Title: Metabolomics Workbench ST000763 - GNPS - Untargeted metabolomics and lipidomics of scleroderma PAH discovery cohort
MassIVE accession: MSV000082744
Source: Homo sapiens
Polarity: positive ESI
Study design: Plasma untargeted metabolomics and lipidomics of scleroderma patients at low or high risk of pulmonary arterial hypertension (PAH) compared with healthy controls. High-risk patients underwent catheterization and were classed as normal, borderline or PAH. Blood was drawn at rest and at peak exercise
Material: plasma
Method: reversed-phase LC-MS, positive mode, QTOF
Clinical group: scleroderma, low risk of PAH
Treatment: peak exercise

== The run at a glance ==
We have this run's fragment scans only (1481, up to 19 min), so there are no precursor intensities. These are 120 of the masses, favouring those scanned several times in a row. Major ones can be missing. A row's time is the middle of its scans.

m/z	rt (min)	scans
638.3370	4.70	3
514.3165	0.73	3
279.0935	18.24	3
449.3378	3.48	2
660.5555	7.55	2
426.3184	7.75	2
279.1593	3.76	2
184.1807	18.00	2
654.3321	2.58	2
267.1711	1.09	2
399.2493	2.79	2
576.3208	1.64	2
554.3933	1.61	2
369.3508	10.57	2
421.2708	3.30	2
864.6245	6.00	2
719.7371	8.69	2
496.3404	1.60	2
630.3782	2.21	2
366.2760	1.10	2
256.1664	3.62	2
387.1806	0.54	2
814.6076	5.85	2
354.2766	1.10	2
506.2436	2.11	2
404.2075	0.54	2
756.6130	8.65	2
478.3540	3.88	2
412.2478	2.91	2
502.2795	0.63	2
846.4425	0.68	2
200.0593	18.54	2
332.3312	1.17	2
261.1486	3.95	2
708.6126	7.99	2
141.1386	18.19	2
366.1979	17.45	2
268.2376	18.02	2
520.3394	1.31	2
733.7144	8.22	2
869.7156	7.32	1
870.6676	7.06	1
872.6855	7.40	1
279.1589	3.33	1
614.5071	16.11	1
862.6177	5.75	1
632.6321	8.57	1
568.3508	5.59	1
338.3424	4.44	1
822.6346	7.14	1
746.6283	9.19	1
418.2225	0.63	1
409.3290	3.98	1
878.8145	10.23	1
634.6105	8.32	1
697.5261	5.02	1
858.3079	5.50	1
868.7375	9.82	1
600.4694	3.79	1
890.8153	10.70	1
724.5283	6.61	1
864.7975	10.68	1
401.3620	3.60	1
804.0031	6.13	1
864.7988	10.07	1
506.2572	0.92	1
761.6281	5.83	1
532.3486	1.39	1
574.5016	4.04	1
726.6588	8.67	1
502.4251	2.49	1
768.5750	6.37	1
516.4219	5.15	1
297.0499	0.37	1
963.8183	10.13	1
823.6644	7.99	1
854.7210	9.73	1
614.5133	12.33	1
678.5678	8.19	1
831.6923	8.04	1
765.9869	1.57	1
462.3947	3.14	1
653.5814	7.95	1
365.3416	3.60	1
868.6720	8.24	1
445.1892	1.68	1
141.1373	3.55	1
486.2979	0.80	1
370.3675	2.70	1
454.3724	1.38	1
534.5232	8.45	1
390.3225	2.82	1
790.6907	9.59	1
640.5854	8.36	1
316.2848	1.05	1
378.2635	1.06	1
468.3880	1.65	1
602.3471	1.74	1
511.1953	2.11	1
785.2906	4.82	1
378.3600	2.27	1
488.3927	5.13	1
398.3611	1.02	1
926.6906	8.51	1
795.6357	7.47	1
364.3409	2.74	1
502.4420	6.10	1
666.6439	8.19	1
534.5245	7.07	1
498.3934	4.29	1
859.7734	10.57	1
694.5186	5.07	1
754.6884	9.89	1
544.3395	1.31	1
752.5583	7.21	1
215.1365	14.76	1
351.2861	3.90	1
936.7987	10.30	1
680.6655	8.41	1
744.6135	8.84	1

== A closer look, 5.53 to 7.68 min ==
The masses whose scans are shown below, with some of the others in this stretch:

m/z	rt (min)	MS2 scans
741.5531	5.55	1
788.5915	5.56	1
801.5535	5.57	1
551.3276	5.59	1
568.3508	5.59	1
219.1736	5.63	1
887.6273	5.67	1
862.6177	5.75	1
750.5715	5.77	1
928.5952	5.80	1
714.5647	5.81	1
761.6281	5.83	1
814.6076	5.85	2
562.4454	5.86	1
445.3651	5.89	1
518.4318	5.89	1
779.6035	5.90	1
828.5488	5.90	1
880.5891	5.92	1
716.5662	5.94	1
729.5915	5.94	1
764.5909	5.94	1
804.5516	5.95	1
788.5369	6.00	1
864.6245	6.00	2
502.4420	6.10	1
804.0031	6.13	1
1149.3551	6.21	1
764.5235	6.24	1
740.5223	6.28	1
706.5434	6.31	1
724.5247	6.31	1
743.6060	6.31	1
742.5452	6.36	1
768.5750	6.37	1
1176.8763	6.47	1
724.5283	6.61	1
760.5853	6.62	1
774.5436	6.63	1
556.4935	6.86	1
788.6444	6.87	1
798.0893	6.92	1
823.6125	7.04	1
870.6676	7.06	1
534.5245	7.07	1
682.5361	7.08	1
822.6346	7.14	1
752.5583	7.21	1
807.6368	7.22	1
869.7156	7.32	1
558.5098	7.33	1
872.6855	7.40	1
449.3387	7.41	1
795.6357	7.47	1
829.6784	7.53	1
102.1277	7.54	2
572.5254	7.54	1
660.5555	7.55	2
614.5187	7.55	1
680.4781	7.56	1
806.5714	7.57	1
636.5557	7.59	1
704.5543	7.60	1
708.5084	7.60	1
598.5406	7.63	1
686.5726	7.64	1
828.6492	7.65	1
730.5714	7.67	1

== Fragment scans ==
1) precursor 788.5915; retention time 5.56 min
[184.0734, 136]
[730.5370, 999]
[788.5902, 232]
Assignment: Fragment formulas: 730.5370 C40H77NO8P+, 184.0734 C5H15NO4P+. Ion formula probably C42H83N3O8P+. Confidence 0.58.
Structure candidates for C42H82N3O8P [M+H]+, most likely first: CCCCCCCCCCCCCCCC(=O)OCC(COP(=O)([O-])OCC[N+](C)(C)C)OC(=O)CCCCCCCCCCCCC1(CCCC)N=N1: 0.14 | CCCCCCCCCCCCCCCCCC(=O)OCC(COP(=O)([O-])OCC[N+](C)(C)C)OC(=O)CCCCCCCCCCC1(CCCC)N=N1: 0.05 | CCCCCCCCCCCCCCCCCC(=O)OCC(COP(=O)([O-])OCC[N+](C)(C)C)OC(=O)CCCCC1(CCCCCCCCCC)N=N1: 0.03 | something else: 0.78

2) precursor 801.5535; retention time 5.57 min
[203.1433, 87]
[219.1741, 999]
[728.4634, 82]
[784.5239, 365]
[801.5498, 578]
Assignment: Fragments: 784.5239 C48H70N3O6+, 219.1741 C15H23O+, 203.1433 C14H19O+. [M+NH4]+ of C48H69N3O6; best candidate, uncertain: Irganox 3114, CC(C)(C)c1cc(Cn2c(=O)n(Cc3cc(C(C)(C)C)c(O)c(C(C)(C)C)c3)c(=O)n(Cc3cc(C(C)(C)C)c(O)c(C(C)(C)C)c3)c2=O)cc(C(C)(C)C)c1O. Confidence 0.66. Likely class: Benzene and substituted derivatives.
Structure candidates for C48H69N3O6 [M+NH4]+, most likely first: Irganox 3114, CC(C)(C)c1cc(Cn2c(=O)n(Cc3cc(C(C)(C)C)c(O)c(C(C)(C)C)c3)c(=O)n(Cc3cc(C(C)(C)C)c(O)c(C(C)(C)C)c3)c2=O)cc(C(C)(C)C)c1O: 0.66 | something else: 0.34

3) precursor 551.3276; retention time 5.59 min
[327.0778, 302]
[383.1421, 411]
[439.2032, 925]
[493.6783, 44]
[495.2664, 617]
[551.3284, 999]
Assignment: Mass differences fit C4H8 to 495.2664. [M+H]+ of C34H47O4P; best candidate, uncertain: bis(2,4-ditert-butylphenyl) phenyl phosphate, CC(C)(C)c1ccc(OP(=O)(Oc2ccccc2)Oc2ccc(C(C)(C)C)cc2C(C)(C)C)c(C(C)(C)C)c1. Confidence 0.55. Likely class: Organic phosphoric acids and derivatives.
Structure candidates for C34H47O4P [M+H]+, most likely first: bis(2,4-ditert-butylphenyl) phenyl phosphate, CC(C)(C)c1ccc(OP(=O)(Oc2ccccc2)Oc2ccc(C(C)(C)C)cc2C(C)(C)C)c(C(C)(C)C)c1: 0.55 | something else: 0.45

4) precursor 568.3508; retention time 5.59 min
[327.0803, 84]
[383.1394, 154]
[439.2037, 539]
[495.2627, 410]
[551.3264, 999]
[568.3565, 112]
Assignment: Comes out with scan 3, and the two masses fit one molecule, C34H47O4P, as [M+H]+ there and [M+NH4]+ here. That would make the ion C34H51NO4P+.
Structure candidates for C34H47O4P [M+NH4]+, most likely first: bis(2,4-ditert-butylphenyl) phenyl phosphate, CC(C)(C)c1ccc(OP(=O)(Oc2ccccc2)Oc2ccc(C(C)(C)C)cc2C(C)(C)C)c(C(C)(C)C)c1: 0.22 | CC(C)(C)c1ccc(OP(=O)(Oc2ccc(C(C)(C)C)cc2)Oc2ccc(C(C)(C)C)cc2C(C)(C)C)cc1 (in silico): 0.12 | something else: 0.66

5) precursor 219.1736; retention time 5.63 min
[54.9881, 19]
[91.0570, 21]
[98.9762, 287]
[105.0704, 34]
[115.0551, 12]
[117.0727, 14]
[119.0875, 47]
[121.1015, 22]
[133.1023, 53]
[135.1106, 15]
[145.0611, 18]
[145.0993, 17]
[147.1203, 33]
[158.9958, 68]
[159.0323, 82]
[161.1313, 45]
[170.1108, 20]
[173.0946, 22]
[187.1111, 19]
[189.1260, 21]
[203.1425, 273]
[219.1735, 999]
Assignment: By mass alone: 133.1023 C10H13+, 121.1015 C9H13+, 105.0704 C8H9+. No formula scored well. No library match.

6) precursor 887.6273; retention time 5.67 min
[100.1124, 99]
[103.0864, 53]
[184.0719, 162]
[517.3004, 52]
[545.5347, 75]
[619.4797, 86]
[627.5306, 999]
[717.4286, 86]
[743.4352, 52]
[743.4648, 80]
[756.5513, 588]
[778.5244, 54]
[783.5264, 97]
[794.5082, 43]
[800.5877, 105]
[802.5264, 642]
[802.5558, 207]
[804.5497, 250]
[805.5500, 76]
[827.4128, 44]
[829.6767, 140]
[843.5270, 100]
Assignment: By mass alone: 103.0864 C4H11N2O+, 100.1124 C6H14N+. No formula scored well. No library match.

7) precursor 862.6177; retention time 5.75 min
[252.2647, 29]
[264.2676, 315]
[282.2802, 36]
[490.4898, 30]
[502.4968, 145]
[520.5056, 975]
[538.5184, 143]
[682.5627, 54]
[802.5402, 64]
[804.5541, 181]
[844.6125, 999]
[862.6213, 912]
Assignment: Mass differences fit H2O to 844.6125. A weak lead: Hex2Cer 34:1;O2, C46H87NO13, [M+H]+. Confidence 0.67.

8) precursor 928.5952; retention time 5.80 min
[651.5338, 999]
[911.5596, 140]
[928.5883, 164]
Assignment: A weak lead: PI 40:6, C49H83O13P, [M+NH4]+. Confidence 0.58.

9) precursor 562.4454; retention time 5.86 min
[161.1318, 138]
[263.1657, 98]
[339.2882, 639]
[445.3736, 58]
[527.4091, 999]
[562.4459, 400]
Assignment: Ion formula probably C34H60NO5+.

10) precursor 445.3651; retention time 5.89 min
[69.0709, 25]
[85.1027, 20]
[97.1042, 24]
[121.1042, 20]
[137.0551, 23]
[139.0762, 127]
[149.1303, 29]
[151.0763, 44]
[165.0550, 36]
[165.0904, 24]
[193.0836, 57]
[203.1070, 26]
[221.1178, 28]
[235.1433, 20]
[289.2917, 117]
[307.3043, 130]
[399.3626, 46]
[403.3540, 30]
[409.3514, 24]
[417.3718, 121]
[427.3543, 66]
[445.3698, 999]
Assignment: Mass differences fit H2O to 427.3543, CO to 417.3718, C2H2O to 403.3540, CH2O2 to 399.3626. Composition C29H49O3+; not identified further. A better scan would help confirm this.

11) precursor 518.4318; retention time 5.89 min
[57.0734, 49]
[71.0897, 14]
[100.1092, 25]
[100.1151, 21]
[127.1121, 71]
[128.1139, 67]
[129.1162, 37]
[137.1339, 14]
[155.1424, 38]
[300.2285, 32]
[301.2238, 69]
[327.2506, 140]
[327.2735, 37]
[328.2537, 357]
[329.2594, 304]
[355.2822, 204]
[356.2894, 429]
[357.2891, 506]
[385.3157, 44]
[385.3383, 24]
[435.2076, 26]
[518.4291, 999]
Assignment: Composition C29H58NO6+; not identified further. The selected precursor is its M+2 isotope peak.

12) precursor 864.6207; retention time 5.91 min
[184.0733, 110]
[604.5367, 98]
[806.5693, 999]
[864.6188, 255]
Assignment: Ion formula probably C46H88NO13+. The selected precursor is its M+2 isotope peak.

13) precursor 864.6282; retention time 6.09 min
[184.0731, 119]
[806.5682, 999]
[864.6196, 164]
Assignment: A weak lead: Hex2Cer 34:1;O2, C46H87NO13, [M+H]+. The selected precursor is its M+2 isotope peak. Confidence 0.53.

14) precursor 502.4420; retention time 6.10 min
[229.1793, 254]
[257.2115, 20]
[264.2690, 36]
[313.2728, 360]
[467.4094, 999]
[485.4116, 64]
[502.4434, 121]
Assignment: Peaks explained: 467.4094 C29H55O4+, 313.2728 C19H37O3+, 229.1793 C13H25O3+. Ion C29H60NO5+, likely [M+NH4]+ of C29H56O5; structure open. Confidence 0.94. Likely class: Glycerolipids.

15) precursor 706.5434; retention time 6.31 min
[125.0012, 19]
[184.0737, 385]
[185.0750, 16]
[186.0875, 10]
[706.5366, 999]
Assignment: Ion C38H77NO8P+, likely [M+H]+ of C38H76NO8P; structure open. Confidence 1.00. Likely class: Glycerophospholipids.

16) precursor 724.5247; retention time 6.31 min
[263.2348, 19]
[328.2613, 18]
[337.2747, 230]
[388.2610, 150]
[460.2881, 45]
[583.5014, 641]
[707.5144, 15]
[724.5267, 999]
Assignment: A weak lead: PE O-36:5, C41H74NO7P, [M+H]+. Confidence 0.58.

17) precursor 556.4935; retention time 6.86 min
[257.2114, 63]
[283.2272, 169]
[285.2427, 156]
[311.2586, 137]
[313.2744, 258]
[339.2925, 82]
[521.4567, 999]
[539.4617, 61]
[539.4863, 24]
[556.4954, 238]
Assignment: Fragments are those of a diacylglycerol. Mass fits DG 30:1, C33H62O5, as [M+NH4]+.

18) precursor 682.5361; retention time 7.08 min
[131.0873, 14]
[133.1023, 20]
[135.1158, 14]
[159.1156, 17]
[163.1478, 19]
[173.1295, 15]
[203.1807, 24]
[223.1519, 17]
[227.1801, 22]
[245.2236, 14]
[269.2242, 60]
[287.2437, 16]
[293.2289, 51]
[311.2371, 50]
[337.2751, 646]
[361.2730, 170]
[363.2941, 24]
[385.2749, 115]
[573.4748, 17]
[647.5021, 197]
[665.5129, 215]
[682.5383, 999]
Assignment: Fragments: 665.5129 C43H69O5+, 647.5021 C43H67O4+, 361.2730 C23H37O3+, 337.2751 C21H37O3+. Fragments are those of a diacylglycerol. Mass fits DG 40:8, C43H68O5, as [M+NH4]+.

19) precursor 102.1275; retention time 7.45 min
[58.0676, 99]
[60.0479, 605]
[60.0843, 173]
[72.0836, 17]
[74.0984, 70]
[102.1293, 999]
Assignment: Ion formula probably C6H16N+.

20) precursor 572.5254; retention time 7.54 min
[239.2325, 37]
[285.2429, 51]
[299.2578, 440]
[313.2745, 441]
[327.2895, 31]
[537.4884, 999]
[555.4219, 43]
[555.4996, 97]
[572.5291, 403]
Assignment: Fragments: 537.4884 C34H65O4+, 313.2745 C19H37O3+. diacylglycerol; DG 15:0_16:0; C34H66O5; [M+NH4]+.

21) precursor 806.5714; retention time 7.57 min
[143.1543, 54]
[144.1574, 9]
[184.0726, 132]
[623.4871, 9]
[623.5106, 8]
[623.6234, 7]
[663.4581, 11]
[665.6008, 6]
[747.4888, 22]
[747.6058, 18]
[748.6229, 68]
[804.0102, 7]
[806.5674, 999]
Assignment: Lipid: PC 38:6 (C46H80NO8P, [M+H]+).

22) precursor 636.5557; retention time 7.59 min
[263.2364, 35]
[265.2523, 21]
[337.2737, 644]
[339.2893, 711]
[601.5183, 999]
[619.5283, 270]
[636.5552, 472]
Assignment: Lipid: DG 18:1_18:2 (C39H70O5, [M+NH4]+).

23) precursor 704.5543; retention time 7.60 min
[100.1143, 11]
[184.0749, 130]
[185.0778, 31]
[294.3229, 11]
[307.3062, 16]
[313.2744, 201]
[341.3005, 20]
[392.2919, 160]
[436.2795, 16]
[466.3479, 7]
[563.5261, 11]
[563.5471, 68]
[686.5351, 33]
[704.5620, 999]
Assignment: Peaks explained: 392.2919 C20H43NO4P+, 313.2744 C19H37O3+, 184.0749 C12H10NO+. [M+H]+ of PC O-31:1, C39H78NO7P (rule-based lipid annotation).

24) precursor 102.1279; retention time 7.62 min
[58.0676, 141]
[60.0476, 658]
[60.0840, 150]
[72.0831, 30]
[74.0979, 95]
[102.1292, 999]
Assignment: Mass differences fit C2H4 to 74.0979. Ion formula probably C6H16N+.

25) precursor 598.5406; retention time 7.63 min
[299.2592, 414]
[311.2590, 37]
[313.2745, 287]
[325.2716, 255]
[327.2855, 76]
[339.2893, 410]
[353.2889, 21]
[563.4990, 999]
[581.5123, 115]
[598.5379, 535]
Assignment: Level 3: DG 33:1 | C36H68O5 | [M+NH4]+.

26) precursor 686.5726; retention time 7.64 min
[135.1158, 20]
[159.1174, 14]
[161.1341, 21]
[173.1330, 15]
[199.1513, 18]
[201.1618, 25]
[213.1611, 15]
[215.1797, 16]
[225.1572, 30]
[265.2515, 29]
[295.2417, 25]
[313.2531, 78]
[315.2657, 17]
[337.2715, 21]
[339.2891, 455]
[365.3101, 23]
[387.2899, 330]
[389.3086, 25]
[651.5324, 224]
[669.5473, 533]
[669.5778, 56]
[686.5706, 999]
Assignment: Lipid: DG 18:1_22:5 (C43H72O5, [M+NH4]+).

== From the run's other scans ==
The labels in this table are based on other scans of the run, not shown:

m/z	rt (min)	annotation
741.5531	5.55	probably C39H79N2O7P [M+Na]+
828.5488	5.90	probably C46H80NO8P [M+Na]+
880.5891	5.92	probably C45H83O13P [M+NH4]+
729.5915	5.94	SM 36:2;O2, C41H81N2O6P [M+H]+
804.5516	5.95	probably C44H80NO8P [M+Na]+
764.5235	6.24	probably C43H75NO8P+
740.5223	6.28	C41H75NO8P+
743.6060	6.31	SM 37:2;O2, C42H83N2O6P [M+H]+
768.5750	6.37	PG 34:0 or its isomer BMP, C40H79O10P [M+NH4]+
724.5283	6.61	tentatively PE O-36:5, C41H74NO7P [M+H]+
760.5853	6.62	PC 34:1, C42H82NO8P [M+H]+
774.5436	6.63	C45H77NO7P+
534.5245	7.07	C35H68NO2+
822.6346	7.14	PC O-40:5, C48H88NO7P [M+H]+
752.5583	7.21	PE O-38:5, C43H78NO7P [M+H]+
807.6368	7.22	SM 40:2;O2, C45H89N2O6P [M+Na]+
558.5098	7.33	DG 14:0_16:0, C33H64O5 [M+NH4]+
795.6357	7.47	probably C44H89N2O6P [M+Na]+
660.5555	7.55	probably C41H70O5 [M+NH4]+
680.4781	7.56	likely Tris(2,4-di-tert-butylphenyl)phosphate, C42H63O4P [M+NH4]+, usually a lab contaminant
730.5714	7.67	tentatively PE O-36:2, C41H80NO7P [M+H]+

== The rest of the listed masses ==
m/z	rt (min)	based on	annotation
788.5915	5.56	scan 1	tentatively C42H83N3O8P+
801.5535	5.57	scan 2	tentatively Irganox 3114, C48H69N3O6 [M+NH4]+, usually a lab contaminant
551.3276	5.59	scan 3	tentatively bis(2,4-ditert-butylphenyl) phenyl phosphate, C34H47O4P [M+H]+, usually a lab contaminant
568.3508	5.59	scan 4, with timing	probably [M+NH4]+ of the molecule that gives 551.3276 (tentatively bis(2,4-ditert-butylphenyl) phenyl phosphate), usually a lab contaminant
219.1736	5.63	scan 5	unlabelled
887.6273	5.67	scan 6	unlabelled
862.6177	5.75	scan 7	tentatively Hex2Cer 34:1;O2, C46H87NO13 [M+H]+
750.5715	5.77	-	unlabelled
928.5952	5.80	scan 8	tentatively PI 40:6, C49H83O13P [M+NH4]+
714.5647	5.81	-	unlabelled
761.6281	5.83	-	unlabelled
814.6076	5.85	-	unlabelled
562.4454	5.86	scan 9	tentatively C34H60NO5+
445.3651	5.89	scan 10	probably C29H49O3+
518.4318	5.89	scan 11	perhaps an isotope peak of C29H58NO6+
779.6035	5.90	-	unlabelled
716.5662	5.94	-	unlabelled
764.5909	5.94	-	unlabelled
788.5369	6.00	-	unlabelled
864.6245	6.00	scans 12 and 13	perhaps an isotope peak of C46H88NO13+
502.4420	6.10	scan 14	probably C29H56O5 [M+NH4]+
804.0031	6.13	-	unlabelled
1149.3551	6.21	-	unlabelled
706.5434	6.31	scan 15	probably C38H76NO8P [M+H]+
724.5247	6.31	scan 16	tentatively PE O-36:5, C41H74NO7P [M+H]+
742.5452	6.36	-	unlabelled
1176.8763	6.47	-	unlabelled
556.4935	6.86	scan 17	DG 30:1, C33H62O5 [M+NH4]+
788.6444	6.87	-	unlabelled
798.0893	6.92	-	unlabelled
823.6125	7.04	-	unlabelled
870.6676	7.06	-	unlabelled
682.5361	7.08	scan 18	DG 40:8, C43H68O5 [M+NH4]+
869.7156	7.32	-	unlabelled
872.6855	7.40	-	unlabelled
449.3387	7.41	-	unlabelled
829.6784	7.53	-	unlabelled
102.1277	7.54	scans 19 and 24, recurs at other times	tentatively C6H16N+ (perhaps background, or a peak's tail)
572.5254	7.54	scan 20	DG 15:0_16:0, C34H66O5 [M+NH4]+
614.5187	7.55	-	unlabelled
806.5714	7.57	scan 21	PC 38:6, C46H80NO8P [M+H]+
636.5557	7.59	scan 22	DG 18:1_18:2, C39H70O5 [M+NH4]+
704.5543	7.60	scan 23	PC O-31:1, C39H78NO7P [M+H]+
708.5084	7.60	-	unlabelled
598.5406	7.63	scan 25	DG 33:1, C36H68O5 [M+NH4]+
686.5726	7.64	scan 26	DG 18:1_22:5, C43H72O5 [M+NH4]+
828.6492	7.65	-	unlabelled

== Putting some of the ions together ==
- At 5.59 min, 2 masses probably come from one molecule, tentatively bis(2,4-ditert-butylphenyl) phenyl phosphate (C34H47O4P), usually a lab contaminant: 551.3276 [M+H]+ and 568.3508 [M+NH4]+.